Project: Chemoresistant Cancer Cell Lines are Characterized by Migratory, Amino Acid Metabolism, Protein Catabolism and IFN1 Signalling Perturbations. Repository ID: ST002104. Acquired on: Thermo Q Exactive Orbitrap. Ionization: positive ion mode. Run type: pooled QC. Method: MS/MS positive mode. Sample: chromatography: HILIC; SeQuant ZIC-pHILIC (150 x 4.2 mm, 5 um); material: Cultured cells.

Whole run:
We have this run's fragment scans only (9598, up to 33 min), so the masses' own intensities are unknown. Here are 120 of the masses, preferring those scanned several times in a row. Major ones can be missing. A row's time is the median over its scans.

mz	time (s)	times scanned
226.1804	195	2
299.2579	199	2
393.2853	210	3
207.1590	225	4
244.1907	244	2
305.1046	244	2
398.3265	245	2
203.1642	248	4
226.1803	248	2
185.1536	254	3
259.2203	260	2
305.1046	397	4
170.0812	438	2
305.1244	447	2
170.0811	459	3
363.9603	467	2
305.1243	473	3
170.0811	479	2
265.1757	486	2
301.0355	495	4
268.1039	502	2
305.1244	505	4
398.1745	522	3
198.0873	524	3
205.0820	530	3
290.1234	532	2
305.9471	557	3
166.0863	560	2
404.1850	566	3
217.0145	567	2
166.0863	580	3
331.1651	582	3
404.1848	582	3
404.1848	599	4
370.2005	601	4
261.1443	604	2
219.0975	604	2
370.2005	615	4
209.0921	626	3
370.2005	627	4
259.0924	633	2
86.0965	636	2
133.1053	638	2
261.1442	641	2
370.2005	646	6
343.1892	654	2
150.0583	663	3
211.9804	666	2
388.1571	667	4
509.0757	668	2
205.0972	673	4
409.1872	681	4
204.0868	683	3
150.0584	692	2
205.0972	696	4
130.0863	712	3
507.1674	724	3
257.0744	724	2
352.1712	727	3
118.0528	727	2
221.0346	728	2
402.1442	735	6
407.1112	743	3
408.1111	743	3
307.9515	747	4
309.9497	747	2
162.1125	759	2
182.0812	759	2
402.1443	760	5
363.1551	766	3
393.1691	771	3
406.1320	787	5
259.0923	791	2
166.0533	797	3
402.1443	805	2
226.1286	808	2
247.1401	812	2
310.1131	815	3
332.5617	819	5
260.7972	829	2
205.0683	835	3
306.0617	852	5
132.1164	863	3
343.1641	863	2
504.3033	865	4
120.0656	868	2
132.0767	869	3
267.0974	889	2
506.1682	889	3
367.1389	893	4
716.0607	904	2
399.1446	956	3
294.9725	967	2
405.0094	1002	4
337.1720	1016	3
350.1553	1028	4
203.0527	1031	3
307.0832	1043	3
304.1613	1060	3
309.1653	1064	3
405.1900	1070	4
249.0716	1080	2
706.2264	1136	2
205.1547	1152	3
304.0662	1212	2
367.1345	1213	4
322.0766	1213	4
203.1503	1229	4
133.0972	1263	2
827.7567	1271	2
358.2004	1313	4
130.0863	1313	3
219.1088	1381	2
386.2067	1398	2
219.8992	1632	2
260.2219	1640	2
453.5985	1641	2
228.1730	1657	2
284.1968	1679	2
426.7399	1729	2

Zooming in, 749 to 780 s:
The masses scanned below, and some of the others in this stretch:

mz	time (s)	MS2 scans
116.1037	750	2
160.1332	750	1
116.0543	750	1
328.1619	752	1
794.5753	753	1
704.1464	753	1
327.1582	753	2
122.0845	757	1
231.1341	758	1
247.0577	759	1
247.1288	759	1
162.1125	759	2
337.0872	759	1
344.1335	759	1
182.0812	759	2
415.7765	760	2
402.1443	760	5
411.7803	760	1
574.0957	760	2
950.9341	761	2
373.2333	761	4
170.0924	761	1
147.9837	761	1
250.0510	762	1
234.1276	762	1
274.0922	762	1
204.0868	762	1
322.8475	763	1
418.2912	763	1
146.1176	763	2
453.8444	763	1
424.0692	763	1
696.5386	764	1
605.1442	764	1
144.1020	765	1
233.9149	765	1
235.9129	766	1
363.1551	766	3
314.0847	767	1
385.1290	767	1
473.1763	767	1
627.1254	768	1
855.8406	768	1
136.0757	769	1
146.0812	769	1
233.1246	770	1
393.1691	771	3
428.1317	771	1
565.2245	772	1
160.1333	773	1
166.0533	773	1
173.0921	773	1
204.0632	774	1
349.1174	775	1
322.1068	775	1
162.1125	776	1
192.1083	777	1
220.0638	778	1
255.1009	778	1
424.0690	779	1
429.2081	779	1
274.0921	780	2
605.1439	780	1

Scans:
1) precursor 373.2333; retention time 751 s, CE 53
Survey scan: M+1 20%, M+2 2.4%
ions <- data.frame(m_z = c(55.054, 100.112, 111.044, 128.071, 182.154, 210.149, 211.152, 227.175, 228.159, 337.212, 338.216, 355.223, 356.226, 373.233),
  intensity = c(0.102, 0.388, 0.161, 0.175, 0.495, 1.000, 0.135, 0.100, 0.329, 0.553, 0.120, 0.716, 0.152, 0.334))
Ion formula C18H33N2O6+; adduct and structure open. (p = 0.98).
Annotated peaks: 55.054 C4H7+ | 100.112 C6H14N+ | 111.044 C6H7O2+ | 128.071 C6H10NO2+ | 182.154 C11H20NO+ | 210.149 C12H20NO2+ | 227.175 C12H23N2O2+ | 228.159 C12H22NO3+ | 337.212 C18H29N2O4+ (loss of 2 H2O) | 355.223 C18H31N2O5+ (loss of H2O) | 373.233 precursor

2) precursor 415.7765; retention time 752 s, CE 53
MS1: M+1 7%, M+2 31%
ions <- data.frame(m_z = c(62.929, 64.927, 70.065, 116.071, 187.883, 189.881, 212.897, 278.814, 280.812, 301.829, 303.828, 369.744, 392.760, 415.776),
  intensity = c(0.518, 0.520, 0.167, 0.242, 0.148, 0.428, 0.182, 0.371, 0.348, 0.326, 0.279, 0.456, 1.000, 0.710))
Reads as inorganic or metal-containing ion. (p = 0.80)

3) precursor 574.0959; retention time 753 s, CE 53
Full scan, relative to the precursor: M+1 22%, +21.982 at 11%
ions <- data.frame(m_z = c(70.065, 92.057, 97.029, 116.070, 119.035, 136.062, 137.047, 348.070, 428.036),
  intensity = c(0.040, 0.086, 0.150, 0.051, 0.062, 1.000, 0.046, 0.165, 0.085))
Ion C16H26N5O14P2+, likely [M+H]+ of C16H25N5O14P2; structure open. (p = 0.97). Likely class: Purine nucleotides.
Structure candidates for C16H25N5O14P2 [M+H]+, most likely first: CC1OC(OP(=O)(O)OP(=O)(O)OCC2OC(n3cnc4c(N)ncnc43)C(O)C2O)C(O)C(O)C1O: 17% | CC(OP(=O)(OCC1OC(n2cnc3c(N)ncnc32)C(O)C1O)OP(=O)(O)O)C(O)C(O)C(O)C=O: 4% | none of these: 79%
Annotated peaks: 70.065 C4H8N+ | 97.029 C5H5O2+ | 116.070 C5H10NO2+ | 119.035 C5H3N4+ | 136.062 C5H6N5+ | 428.036 C9H20NO14P2+

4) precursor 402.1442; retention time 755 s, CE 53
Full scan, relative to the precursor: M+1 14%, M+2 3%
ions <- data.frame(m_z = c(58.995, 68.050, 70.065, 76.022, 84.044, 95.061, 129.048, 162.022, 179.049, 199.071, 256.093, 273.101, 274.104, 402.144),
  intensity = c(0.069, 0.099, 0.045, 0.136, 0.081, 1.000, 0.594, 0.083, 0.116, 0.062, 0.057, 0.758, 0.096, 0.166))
Ion C15H24N5O6S+, likely [M+H]+ of C15H23N5O6S; structure open. (p = 0.95).
Structure candidates for C15H23N5O6S [M+H]+, most likely first: Cc1[nH]cnc1CSCC(NC(=O)CCC(N)C(=O)O)C(=O)NCC(=O)O (in silico): 11% | none of these: 89%
Annotated peaks: 58.995 C2H3S+ | 68.050 C4H6N+ | 70.065 C4H8N+ | 76.022 C2H6NS+ | 84.044 C4H6NO+ | 95.061 C5H7N2+ | 129.048 C5H9N2S+ | 162.022 C5H8NO3S+ | 199.071 C8H11N2O4+ | 256.093 C10H14N3O5+ | 273.101 C10H17N4O3S+ | 402.144 precursor

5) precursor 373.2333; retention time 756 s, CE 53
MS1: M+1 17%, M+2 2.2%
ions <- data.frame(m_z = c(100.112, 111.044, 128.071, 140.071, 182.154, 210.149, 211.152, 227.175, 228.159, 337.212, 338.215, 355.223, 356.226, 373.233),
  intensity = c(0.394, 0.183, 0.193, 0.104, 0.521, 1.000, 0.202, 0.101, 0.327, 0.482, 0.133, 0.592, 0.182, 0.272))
[M+H]+ of C18H32N2O6, probably O=C(O)CCCCC(=O)NCCCCCCNC(=O)CCCCC(=O)O. (p = 0.76).
Structure candidates for C18H32N2O6 [M+H]+, most likely first: O=C(O)CCCCC(=O)NCCCCCCNC(=O)CCCCC(=O)O: 76% | none of these: 24%
Annotated peaks: 100.112 C6H14N+ | 111.044 C6H7O2+ | 128.071 C6H10NO2+ | 140.071 C7H10NO2+ | 182.154 C11H20NO+ | 210.149 C12H20NO2+ | 227.175 C12H23N2O2+ | 228.159 C12H22NO3+ (piece *CCCCCCNC(=O)CCCCC(=O)O) | 337.212 C18H29N2O4+ (loss of 2 H2O) | 355.223 C18H31N2O5+ (loss of H2O) | 373.233 precursor

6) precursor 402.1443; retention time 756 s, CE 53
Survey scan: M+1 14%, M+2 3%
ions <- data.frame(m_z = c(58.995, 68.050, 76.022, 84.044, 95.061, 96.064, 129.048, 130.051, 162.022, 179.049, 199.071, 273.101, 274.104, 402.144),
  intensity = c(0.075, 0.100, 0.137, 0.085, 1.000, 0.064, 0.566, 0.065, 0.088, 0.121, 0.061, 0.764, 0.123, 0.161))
Ion C15H24N5O6S+, likely [M+H]+ of C15H23N5O6S; structure open. (p = 0.95). Likely class: Carboxylic acids and derivatives.
Structure candidates for C15H23N5O6S [M+H]+, most likely first: Cc1[nH]cnc1CSCC(NC(=O)CCC(N)C(=O)O)C(=O)NCC(=O)O (in silico): 11% | none of these: 89%
Annotated peaks: 58.995 C2H3S+ | 68.050 C4H6N+ | 76.022 C2H6NS+ | 84.044 C4H6NO+ | 95.061 C5H7N2+ | 129.048 C5H9N2S+ | 162.022 C5H8NO3S+ | 199.071 C8H11N2O4+ | 273.101 C10H17N4O3S+ | 402.144 precursor

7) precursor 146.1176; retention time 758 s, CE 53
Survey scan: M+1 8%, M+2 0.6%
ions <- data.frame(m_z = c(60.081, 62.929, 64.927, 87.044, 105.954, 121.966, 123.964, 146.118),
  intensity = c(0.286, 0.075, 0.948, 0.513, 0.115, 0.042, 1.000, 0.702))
Ion formula C7H16NO2+; adduct and structure open. Much of the strong signal is not assigned to this ion.

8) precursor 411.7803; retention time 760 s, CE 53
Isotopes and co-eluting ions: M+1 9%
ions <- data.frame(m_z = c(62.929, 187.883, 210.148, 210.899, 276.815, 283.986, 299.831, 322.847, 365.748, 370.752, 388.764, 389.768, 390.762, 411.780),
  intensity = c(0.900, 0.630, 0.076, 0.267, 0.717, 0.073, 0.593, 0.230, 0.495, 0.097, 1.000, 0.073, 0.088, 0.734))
Reads as inorganic or metal-containing ion. (p = 0.80)

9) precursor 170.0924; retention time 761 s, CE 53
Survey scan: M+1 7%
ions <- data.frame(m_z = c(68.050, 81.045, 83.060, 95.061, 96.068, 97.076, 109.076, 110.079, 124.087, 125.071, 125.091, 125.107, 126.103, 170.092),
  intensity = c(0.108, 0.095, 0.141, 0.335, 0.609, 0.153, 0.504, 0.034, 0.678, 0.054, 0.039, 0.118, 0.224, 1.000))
[M+H]+ of C7H11N3O2; best candidate, uncertain: 3-methylhistidine, Cn1cncc1CC(N)C(=O)O. (p = 0.58).
Structure candidates for C7H11N3O2 [M+H]+, most likely first: 3-methylhistidine, Cn1cncc1CC(N)C(=O)O: 58% | 1-Methyl-L-histidine, Cn1cnc(CC(N)C(=O)O)c1: 19% | none of these: 23%
Annotated peaks: 68.050 C4H6N+ | 81.045 C4H5N2+ (loss of C3H7NO2) | 83.060 C4H7N2+ (loss of C3H5NO2) | 95.061 C5H7N2+ (loss of C2H5NO2) | 97.076 C5H9N2+ (loss of C2H3NO2) | 109.076 C6H9N2+ (loss of CH3NO2) | 124.087 C6H10N3+ (loss of CH2O2) | 125.071 C6H9N2O+ (loss of CH3NO) | 126.103 C6H12N3+ (loss of CO2) | 170.092 precursor

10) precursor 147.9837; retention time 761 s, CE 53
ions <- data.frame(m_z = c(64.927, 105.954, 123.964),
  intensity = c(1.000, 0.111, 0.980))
Reads as inorganic or metal-containing ion. (p = 0.80)

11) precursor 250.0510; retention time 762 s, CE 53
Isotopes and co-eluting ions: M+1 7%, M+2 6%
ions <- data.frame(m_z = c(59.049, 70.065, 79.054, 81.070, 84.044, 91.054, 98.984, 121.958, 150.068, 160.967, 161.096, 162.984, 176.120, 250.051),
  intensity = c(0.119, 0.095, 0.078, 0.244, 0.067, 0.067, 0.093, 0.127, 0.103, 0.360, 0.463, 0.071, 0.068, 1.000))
Low-mass fragments fit 84.044 C4H6NO+, 70.065 C4H8N+, 59.049 C3H7O+.

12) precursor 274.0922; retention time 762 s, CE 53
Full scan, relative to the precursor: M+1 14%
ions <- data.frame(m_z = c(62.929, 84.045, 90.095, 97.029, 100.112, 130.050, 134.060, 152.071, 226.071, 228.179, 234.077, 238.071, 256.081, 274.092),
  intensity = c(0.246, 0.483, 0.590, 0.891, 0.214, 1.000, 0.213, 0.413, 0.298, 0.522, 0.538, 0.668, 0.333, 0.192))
Best ion formula, uncertain: C11H16NO7+. (p = 0.80).
Annotated peaks: 84.045 C4H6NO+ | 97.029 C5H5O2+ | 130.050 C5H8NO3+ | 134.060 C8H8NO+ | 152.071 C8H10NO2+ | 226.071 C10H12NO5+ (loss of CH4O2) | 238.071 C11H12NO5+ (loss of 2 H2O) | 256.081 C11H14NO6+ (loss of H2O) | 274.092 precursor

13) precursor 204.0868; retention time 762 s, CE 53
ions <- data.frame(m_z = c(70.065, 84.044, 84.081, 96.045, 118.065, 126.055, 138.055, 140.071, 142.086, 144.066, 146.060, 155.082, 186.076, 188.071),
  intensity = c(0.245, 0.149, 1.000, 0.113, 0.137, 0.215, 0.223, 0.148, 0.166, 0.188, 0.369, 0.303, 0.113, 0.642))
Ion formula C8H14NO5+; adduct and structure open. (p = 0.99).
Structure candidates, most likely first: N-acetylglucosamine, CC(=O)NC1C(O)OC(CO)C(O)C1O as [M+H-H2O]+: 11% | 2-Acetamidoglucal, CC(=O)NC1=COC(CO)C(O)C1O as [M+H]+: 4% | none of these: 85%
Annotated peaks: 70.065 C4H8N+ | 84.044 C4H6NO+ | 84.081 C5H10N+ | 96.045 C5H6NO+ | 126.055 C6H8NO2+ (loss of C2H6O3) | 138.055 C7H8NO2+ | 140.071 C7H10NO2+ (loss of CH2O2 + H2O) | 142.086 C7H12NO2+ (loss of CH2O3) | 144.066 C6H10NO3+ (loss of C2H4O2) | 186.076 C8H12NO4+ (loss of H2O)

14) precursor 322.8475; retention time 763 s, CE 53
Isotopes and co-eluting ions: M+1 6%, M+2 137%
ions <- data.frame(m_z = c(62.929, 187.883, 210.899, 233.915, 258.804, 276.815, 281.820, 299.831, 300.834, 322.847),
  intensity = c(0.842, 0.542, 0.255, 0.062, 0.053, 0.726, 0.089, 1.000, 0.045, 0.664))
Reads as inorganic or metal-containing ion. (p = 0.80)

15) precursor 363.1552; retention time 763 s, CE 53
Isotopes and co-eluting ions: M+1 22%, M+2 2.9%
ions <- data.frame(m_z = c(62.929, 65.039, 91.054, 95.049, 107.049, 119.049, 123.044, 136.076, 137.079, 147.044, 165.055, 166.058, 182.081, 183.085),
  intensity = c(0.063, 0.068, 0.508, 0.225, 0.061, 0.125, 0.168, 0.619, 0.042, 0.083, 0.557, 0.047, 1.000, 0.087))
Ion formula C18H23N2O6+; adduct and structure open. (p = 1.00). Likely class: Carboxylic acids and derivatives.
Annotated peaks: 65.039 C5H5+ | 91.054 C7H7+ | 95.049 C6H7O+ | 107.049 C7H7O+ | 119.049 C8H7O+ | 123.044 C7H7O2+ | 136.076 C8H10NO+ | 147.044 C9H7O2+ | 165.055 C9H9O3+ | 182.081 C9H12NO3+

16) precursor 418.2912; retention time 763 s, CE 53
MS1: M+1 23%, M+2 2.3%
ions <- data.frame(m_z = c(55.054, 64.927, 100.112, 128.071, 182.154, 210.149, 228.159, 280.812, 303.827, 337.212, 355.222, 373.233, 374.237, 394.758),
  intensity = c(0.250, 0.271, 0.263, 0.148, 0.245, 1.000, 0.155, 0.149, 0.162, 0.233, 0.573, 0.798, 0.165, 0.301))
Precursor loses C2H7N to 373.233. Tentative formulas, best first: C20H40N3O6+ 0.57. If right, neutral C20H39N3O6, [M+H]+. If C20H40N3O6+: assigned product ions: 373.233 C18H33N2O6+, 355.222 C18H31N2O5+, 337.212 C18H29N2O4+, 228.159 C12H22NO3+, 210.149 C12H20NO2+, 182.154 C11H20NO+, 128.071 C6H10NO2+, 100.112 C6H14N+, 55.054 C4H7+.

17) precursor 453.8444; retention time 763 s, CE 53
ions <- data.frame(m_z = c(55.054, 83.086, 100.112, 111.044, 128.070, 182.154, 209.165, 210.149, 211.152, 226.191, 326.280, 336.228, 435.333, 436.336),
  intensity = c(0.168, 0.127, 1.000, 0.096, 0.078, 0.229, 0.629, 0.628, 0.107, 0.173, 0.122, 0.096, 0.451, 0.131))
Low-mass fragments fit 128.070 C6H10NO2+, 111.044 C6H7O2+, 100.112 C6H14N+, 83.086 C6H11+, 55.054 C4H7+. The spectrum may be mixed.

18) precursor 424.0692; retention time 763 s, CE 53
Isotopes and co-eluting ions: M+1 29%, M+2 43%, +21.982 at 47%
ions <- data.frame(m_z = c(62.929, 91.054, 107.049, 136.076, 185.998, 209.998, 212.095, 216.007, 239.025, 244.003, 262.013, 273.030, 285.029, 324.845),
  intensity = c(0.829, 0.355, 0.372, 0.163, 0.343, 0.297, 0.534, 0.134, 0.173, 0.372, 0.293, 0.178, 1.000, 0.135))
Low-mass fragments fit 136.076 C8H10NO+, 107.049 C7H7O+, 91.054 C7H7+.

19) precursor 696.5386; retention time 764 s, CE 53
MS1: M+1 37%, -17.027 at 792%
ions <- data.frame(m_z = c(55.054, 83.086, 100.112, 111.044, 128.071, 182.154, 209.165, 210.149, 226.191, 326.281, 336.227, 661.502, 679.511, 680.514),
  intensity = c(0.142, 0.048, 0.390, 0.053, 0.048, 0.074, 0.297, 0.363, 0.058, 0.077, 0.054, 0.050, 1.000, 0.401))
Tentatively O=C1CCCCC(=O)NCCCCCCNC(=O)CCCCC(=O)NCCCCCCNC(=O)CCCCC(=O)NCCCCCCN1 or a related isomer (C36H66N6O6, [M+NH4]+). (p = 0.51).
Structure candidates for C36H66N6O6 [M+NH4]+, most likely first: O=C1CCCCC(=O)NCCCCCCNC(=O)CCCCC(=O)NCCCCCCNC(=O)CCCCC(=O)NCCCCCCN1: 36% | none of these: 64%
Annotated peaks: 55.054 C4H7+ | 83.086 C6H11+ | 100.112 C6H14N+ | 111.044 C6H7O2+ | 128.071 C6H10NO2+ | 182.154 C11H20NO+ | 209.165 C12H21N2O+ | 210.149 C12H20NO2+ | 226.191 C12H24N3O+ | 326.281 C18H36N3O2+ | 661.502 C36H65N6O5+ (loss of H2O + NH3) | 679.511 C36H67N6O6+ (loss of NH3)

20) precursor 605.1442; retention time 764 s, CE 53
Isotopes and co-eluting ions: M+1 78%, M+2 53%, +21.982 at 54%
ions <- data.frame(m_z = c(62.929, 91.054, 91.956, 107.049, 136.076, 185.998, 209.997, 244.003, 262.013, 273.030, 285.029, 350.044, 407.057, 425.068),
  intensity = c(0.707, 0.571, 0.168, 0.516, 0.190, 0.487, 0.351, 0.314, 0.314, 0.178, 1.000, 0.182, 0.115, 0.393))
Low-mass fragments fit 136.076 C8H10NO+, 107.049 C7H7O+, 91.054 C7H7+.

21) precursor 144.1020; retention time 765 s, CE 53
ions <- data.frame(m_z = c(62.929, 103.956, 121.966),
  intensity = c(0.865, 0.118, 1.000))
Best ion formula, uncertain: C7H14NO2+. Much of the strong signal is not assigned to this ion.

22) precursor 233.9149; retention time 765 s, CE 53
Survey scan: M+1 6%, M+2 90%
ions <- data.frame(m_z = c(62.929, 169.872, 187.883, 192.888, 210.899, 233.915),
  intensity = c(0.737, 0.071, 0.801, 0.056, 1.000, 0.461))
Reads as inorganic or metal-containing ion. (p = 0.80)

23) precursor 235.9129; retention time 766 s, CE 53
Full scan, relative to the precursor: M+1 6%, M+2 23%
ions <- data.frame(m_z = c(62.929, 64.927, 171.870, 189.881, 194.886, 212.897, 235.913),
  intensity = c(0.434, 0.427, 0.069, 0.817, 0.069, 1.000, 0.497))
Reads as inorganic or metal-containing ion. (p = 0.80)

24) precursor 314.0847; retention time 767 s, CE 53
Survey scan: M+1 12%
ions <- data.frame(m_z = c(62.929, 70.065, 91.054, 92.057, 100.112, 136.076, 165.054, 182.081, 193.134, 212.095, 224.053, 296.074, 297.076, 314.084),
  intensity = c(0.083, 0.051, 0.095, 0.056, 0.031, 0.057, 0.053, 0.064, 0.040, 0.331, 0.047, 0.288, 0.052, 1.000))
Precursor loses H2O to 296.074. Low-mass fragments fit 136.076 C8H10NO+, 100.112 C6H14N+, 91.054 C7H7+, 70.065 C4H8N+.

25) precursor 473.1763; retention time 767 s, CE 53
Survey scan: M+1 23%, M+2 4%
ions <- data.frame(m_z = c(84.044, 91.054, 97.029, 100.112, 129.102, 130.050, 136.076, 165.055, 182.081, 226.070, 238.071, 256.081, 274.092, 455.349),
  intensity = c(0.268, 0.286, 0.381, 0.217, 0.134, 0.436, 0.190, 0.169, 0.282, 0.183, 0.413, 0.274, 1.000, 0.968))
Low-mass fragments fit 136.076 C8H10NO+, 130.050 C5H8NO3+, 129.102 C6H13N2O+, 100.112 C6H14N+, 97.029 C5H5O2+, 91.054 C7H7+, 84.044 C4H6NO+.

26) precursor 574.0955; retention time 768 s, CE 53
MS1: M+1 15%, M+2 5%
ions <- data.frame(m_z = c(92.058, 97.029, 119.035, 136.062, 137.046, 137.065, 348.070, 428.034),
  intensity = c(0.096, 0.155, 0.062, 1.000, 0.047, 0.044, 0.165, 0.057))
Ion C16H26N5O14P2+, likely [M+H]+ of C16H25N5O14P2; structure open. (p = 0.97). Likely class: Purine nucleotides.
Structure candidates for C16H25N5O14P2 [M+H]+, most likely first: CC1OC(OP(=O)(O)OP(=O)(O)OCC2OC(n3cnc4c(N)ncnc43)C(O)C2O)C(O)C(O)C1O: 17% | CC(OP(=O)(OCC1OC(n2cnc3c(N)ncnc32)C(O)C1O)OP(=O)(O)O)C(O)C(O)C(O)C=O: 4% | none of these: 79%
Annotated peaks: 97.029 C5H5O2+ | 119.035 C5H3N4+ | 136.062 C5H6N5+ | 137.046 C5H5N4O+ | 348.070 C9H19NO11P+

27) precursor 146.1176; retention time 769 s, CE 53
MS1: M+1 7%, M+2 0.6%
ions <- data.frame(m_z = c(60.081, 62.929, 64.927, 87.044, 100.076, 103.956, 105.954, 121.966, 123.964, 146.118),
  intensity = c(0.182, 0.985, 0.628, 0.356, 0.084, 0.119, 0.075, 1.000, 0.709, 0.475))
Ion formula C7H16NO2+; adduct and structure open. Much of the strong signal is not assigned to this ion.

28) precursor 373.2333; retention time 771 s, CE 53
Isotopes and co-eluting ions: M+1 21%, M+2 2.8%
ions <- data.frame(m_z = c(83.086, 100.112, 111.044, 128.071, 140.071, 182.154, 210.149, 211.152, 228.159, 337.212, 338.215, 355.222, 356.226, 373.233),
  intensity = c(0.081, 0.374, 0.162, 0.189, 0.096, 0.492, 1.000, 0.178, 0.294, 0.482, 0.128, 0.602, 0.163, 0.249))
Ion formula C18H33N2O6+; adduct and structure open. (p = 0.98).
Annotated peaks: 83.086 C6H11+ | 100.112 C6H14N+ | 111.044 C6H7O2+ | 128.071 C6H10NO2+ | 140.071 C7H10NO2+ | 182.154 C11H20NO+ | 210.149 C12H20NO2+ | 228.159 C12H22NO3+ | 337.212 C18H29N2O4+ (loss of 2 H2O) | 355.222 C18H31N2O5+ (loss of H2O) | 373.233 precursor

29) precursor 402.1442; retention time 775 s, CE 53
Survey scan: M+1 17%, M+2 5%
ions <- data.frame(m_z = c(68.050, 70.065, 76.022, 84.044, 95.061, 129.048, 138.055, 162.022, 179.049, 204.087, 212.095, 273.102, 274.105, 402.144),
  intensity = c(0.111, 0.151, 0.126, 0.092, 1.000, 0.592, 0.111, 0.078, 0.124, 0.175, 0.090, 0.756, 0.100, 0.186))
Precursor loses C5H7NO3 to 273.102. Tentative formulas, best first: C15H24N5O6S+ 0.66. If right, neutral C15H23N5O6S, [M+H]+. If C15H24N5O6S+: fragment formulas: 273.102 C10H17N4O3S+, 212.095 C7H18NO4S+, 204.087 C8H14NO5+, 162.022 C5H8NO3S+, 138.055 C7H8NO2+, 129.048 C5H9N2S+, 95.061 C5H7N2+, 84.044 C4H6NO+, 76.022 C2H6NS+, 70.065 C4H8N+, 68.050 C4H6N+.

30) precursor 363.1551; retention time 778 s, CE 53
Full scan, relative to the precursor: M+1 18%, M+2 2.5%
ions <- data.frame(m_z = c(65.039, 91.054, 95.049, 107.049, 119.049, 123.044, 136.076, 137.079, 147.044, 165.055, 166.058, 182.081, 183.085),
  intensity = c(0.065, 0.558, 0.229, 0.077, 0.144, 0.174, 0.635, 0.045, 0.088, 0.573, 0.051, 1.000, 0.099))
Ion formula C18H23N2O6+; adduct and structure open. (p = 1.00). Likely class: Carboxylic acids and derivatives.
Annotated peaks: 65.039 C5H5+ | 91.054 C7H7+ | 95.049 C6H7O+ | 107.049 C7H7O+ | 119.049 C8H7O+ | 123.044 C7H7O2+ | 136.076 C8H10NO+ | 147.044 C9H7O2+ | 165.055 C9H9O3+ | 182.081 C9H12NO3+

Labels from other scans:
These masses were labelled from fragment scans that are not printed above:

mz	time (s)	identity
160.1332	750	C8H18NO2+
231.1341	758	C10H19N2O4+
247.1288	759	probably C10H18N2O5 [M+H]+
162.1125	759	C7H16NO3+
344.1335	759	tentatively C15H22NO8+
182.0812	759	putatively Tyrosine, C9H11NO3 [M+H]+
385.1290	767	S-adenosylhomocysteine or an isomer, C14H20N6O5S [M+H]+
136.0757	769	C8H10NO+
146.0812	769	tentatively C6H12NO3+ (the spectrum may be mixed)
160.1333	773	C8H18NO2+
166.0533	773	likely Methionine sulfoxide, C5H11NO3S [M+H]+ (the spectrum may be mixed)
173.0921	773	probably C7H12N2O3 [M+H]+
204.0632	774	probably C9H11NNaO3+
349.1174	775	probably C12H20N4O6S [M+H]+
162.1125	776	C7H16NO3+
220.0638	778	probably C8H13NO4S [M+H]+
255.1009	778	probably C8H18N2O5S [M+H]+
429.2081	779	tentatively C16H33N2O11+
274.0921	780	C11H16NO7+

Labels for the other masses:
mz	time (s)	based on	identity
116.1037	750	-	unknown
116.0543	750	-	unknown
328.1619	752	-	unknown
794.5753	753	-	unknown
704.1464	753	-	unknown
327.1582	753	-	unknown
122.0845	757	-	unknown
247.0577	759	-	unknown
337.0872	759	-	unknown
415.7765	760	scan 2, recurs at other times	probably an inorganic or metal-containing ion (perhaps background, or a peak's tail)
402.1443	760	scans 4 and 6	probably C15H23N5O6S [M+H]+
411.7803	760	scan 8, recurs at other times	probably an inorganic or metal-containing ion (perhaps background, or a peak's tail)
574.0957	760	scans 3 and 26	probably C16H25N5O14P2 [M+H]+
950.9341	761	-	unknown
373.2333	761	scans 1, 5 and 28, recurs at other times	likely O=C(O)CCCCC(=O)NCCCCCCNC(=O)CCCCC(=O)O, C18H32N2O6 [M+H]+, usually a lab contaminant (perhaps background, or a peak's tail)
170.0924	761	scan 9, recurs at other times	tentatively 3-methylhistidine, C7H11N3O2 [M+H]+ (perhaps background, or a peak's tail)
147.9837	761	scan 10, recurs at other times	probably an inorganic or metal-containing ion (perhaps background, or a peak's tail)
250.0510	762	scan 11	unknown
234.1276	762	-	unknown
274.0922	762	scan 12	tentatively C11H16NO7+
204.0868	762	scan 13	C8H14NO5+
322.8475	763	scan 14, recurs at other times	probably an inorganic or metal-containing ion (perhaps background, or a peak's tail)
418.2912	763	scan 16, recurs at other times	unknown (perhaps background, or a peak's tail)
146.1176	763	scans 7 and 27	probably C7H16NO2+ (the spectrum may be mixed)
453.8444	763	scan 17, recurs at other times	unknown (perhaps background, or a peak's tail)
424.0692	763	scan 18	unknown
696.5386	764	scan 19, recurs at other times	tentatively O=C1CCCCC(=O)NCCCCCCNC(=O)CCCCC(=O)NCCCCCCNC(=O)CCCCC(=O)NCCCCCCN1 or an isomer, C36H66N6O6 [M+NH4]+, usually a lab contaminant (perhaps background, or a peak's tail)
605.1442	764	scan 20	unknown
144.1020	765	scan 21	tentatively C7H14NO2+ (the spectrum may be mixed)
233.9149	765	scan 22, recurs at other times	probably an inorganic or metal-containing ion (perhaps background, or a peak's tail)
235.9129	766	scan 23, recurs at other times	probably an inorganic or metal-containing ion (perhaps background, or a peak's tail)
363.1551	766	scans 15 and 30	C18H23N2O6+
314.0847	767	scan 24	unknown
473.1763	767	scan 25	unknown
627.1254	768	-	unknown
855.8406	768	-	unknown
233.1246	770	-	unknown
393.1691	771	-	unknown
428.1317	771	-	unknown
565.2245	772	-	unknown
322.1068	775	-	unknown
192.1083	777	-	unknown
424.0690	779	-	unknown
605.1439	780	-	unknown